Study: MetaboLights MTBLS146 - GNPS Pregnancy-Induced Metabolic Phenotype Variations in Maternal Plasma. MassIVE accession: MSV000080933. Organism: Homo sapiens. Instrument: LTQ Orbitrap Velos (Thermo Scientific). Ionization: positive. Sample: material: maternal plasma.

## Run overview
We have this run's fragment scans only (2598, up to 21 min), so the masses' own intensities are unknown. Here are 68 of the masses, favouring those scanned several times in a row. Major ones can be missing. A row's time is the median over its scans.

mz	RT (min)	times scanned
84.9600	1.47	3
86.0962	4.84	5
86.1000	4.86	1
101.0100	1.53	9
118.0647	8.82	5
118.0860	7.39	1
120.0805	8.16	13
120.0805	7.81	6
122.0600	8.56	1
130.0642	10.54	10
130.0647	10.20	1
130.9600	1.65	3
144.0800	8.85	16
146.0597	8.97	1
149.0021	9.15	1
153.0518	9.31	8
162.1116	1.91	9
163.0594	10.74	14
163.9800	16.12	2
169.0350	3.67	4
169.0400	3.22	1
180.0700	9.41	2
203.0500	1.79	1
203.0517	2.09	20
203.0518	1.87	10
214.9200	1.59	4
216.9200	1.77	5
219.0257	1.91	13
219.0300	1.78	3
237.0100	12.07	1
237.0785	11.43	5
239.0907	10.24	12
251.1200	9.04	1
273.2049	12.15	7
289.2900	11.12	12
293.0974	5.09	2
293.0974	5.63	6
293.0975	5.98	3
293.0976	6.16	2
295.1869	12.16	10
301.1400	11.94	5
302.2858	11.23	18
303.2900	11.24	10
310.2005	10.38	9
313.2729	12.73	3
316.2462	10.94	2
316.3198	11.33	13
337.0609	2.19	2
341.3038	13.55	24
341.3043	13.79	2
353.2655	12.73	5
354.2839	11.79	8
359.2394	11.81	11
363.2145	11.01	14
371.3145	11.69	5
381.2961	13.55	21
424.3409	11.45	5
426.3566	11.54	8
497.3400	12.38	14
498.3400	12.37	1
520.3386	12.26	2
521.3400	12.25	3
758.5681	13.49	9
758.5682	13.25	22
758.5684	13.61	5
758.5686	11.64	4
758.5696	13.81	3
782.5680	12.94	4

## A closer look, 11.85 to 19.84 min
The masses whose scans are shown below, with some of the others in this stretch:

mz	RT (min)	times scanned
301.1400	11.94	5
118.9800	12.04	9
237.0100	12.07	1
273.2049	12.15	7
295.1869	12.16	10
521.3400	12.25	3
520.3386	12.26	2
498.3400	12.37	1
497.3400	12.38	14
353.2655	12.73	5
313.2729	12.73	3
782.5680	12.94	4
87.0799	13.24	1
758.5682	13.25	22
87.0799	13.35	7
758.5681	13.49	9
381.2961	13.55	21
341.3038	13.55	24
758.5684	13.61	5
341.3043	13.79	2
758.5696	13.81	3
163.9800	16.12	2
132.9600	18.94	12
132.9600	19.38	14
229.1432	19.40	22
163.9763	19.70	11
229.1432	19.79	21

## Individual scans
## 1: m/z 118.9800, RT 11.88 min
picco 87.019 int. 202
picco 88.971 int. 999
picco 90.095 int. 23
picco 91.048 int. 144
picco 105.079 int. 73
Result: Reads as inorganic or metal-containing ion. This scan alone may not settle the call. Estimated probability 0.78.

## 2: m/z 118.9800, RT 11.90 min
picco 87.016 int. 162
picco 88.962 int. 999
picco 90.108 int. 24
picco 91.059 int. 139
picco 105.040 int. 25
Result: Reads as inorganic or metal-containing ion. This scan alone may not settle the call. Estimated probability 0.78.

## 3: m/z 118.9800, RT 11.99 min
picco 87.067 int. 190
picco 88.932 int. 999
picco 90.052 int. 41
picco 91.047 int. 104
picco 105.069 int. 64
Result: Reads as inorganic or metal-containing ion. This scan alone may not settle the call. Estimated probability 0.78.

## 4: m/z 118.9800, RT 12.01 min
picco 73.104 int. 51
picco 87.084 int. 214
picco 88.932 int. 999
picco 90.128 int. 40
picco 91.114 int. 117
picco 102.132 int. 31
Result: Reads as inorganic or metal-containing ion. This scan alone may not settle the call. Estimated probability 0.78.

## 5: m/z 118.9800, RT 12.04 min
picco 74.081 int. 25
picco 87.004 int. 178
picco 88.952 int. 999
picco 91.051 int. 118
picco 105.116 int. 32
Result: Reads as inorganic or metal-containing ion. This scan alone may not settle the call. Estimated probability 0.78.

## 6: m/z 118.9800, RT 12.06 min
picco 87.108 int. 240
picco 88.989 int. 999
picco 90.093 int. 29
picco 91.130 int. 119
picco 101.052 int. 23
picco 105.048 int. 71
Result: Reads as inorganic or metal-containing ion. This scan alone may not settle the call. Estimated probability 0.78.

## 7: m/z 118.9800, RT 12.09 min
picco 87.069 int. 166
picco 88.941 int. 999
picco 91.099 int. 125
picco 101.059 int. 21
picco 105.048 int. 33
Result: Reads as inorganic or metal-containing ion. This scan alone may not settle the call. Estimated probability 0.78.

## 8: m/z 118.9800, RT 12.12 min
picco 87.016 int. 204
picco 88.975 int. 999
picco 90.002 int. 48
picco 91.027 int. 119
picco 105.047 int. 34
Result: Reads as inorganic or metal-containing ion. This scan alone may not settle the call. Estimated probability 0.78.

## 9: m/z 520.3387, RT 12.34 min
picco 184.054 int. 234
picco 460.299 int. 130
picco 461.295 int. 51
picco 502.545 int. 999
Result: Ion formula probably C26H51NO7P+. This scan alone may not settle the call. Some main peaks are unassigned, so the spectrum may be mixed.

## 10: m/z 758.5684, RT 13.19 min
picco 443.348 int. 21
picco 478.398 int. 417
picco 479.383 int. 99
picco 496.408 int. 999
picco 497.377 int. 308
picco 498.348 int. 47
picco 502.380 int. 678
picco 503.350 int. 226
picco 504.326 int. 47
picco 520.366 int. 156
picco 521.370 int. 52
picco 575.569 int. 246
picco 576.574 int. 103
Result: Ion formula probably C42H81NO8P+. This scan alone may not settle the call. Estimated probability 0.76.
Peaks: 503.350 C27H52O6P+; 497.377 C29H54O4P+; 496.408 C26H59NO5P+; 479.383 C26H56O5P+; 478.398 C26H57NO4P+

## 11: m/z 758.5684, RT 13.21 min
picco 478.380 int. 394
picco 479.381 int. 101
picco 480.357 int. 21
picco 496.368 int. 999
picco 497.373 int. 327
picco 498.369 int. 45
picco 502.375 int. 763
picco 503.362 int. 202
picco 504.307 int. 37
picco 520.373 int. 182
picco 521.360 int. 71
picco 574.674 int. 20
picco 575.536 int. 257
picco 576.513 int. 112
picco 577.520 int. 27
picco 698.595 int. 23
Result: Ion formula probably C42H81NO8P+. This scan alone may not settle the call. Estimated probability 0.72.
Peaks: 521.360 C27H54O7P+; 520.373 C27H55NO6P+

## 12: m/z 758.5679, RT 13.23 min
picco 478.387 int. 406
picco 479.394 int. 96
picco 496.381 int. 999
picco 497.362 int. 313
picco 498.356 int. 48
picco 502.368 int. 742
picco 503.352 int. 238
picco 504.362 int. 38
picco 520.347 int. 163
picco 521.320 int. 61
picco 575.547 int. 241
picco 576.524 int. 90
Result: Ion formula probably C42H81NO8P+. This scan alone may not settle the call. Estimated probability 0.82.
Peaks: 575.547 C35H76O3P+; 521.320 C26H50O8P+; 503.352 C27H52O6P+; 502.368 C27H53NO5P+; 498.356 C24H53NO7P+; 497.362 C25H54O7P+

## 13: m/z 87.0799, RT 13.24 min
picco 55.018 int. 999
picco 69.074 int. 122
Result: Ion formula probably C5H11O+. This scan alone may not settle the call. Some main peaks are unassigned, so the spectrum may be mixed.

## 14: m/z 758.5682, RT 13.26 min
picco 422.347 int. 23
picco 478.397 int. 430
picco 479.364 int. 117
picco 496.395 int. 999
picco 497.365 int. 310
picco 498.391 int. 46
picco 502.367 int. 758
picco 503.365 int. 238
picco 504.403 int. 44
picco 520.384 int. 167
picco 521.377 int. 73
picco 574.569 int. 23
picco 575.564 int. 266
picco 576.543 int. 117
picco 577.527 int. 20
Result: Tentatively the lipid PC 34:2 (C42H80NO8P, [M+H]+). This scan alone may not settle the call. Estimated probability 0.56.
Peaks: 576.543 C34H75NO3P+; 504.403 C31H54NO4+; 502.367 C27H53NO5P+; 498.391 C25H57NO6P+; 496.395 C29H55NO3P+; 479.364 C29H52O3P+

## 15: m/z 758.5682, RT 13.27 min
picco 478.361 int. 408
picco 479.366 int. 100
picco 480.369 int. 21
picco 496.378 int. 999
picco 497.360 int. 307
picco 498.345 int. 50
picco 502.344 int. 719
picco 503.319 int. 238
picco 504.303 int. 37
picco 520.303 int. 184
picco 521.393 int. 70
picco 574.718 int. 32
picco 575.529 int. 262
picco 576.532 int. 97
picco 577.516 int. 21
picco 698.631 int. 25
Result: Ion formula probably C42H81NO8P+. Estimated probability 0.71.
Peaks: 521.393 C28H58O6P+; 520.303 C25H47NO8P+; 497.360 C25H54O7P+; 496.378 C25H55NO6P+

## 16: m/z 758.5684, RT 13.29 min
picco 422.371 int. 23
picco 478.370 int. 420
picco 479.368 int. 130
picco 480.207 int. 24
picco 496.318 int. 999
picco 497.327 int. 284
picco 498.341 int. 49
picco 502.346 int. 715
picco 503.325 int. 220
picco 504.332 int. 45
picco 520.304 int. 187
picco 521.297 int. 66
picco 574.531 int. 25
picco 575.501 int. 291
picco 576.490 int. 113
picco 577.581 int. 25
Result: Ion formula probably C42H81NO8P+. This scan alone may not settle the call. Estimated probability 0.76.
Peaks: 520.304 C25H47NO8P+; 502.346 C23H53NO8P+; 479.368 C29H52O3P+

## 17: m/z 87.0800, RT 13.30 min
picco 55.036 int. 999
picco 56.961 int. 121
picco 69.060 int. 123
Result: Ion formula probably C5H11O+. This scan alone may not settle the call. Some main peaks are unassigned, so the spectrum may be mixed.

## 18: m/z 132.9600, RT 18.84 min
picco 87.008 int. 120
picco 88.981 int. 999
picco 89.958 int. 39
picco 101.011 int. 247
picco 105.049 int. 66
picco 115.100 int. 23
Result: Reads as inorganic or metal-containing ion. This scan alone may not settle the call. Estimated probability 0.78.

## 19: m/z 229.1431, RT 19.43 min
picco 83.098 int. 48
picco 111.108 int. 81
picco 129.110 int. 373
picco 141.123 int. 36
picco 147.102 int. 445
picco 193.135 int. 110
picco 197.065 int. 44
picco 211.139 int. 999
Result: Ion formula probably C12H21O4+. This scan alone may not settle the call. Some main peaks are unassigned, so the spectrum may be mixed.

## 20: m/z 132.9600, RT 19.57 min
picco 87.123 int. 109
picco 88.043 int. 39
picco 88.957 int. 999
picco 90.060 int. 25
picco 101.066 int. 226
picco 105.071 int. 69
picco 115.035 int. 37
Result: Reads as inorganic or metal-containing ion. This scan alone may not settle the call. Estimated probability 0.78.

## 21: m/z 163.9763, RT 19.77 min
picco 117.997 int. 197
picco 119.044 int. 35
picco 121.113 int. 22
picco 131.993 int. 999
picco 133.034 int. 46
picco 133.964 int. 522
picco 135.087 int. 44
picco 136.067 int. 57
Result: Reads as inorganic or metal-containing ion. This scan alone may not settle the call. Estimated probability 0.73.

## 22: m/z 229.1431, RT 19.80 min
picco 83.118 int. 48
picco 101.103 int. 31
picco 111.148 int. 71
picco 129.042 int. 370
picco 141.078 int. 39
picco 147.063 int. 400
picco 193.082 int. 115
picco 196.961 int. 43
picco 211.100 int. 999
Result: Ion formula C12H21O4+; adduct and structure open. This scan alone may not settle the call. Some main peaks are unassigned, so the spectrum may be mixed.

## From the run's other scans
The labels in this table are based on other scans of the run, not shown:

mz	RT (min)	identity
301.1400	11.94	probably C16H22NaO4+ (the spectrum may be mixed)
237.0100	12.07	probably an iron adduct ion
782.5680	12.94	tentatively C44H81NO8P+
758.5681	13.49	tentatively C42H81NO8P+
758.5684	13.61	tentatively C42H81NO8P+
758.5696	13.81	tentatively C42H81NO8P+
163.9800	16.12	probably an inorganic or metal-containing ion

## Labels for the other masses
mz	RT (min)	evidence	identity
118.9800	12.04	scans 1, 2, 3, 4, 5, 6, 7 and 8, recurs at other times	probably an inorganic or metal-containing ion (perhaps background, or a peak's tail)
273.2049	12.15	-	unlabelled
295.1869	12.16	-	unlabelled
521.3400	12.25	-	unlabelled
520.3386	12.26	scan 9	tentatively C26H51NO7P+ (the spectrum may be mixed)
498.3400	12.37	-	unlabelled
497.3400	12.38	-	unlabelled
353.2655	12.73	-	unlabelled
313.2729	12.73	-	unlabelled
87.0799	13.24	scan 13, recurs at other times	tentatively C5H11O+ (the spectrum may be mixed) (perhaps background, or a peak's tail)
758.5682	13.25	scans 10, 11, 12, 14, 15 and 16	tentatively PC 34:2, C42H80NO8P [M+H]+
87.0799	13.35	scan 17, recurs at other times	tentatively C5H11O+ (the spectrum may be mixed) (perhaps background, or a peak's tail)
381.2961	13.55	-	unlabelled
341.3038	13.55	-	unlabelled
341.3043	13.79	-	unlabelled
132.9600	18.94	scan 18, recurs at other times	probably an inorganic or metal-containing ion (perhaps background, or a peak's tail)
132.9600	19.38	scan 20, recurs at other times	probably an inorganic or metal-containing ion (perhaps background, or a peak's tail)
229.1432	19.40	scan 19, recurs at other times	tentatively C12H21O4+ (the spectrum may be mixed) (perhaps background, or a peak's tail)
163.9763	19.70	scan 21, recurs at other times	probably an inorganic or metal-containing ion (perhaps background, or a peak's tail)
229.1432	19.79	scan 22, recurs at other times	probably C12H21O4+ (the spectrum may be mixed) (perhaps background, or a peak's tail)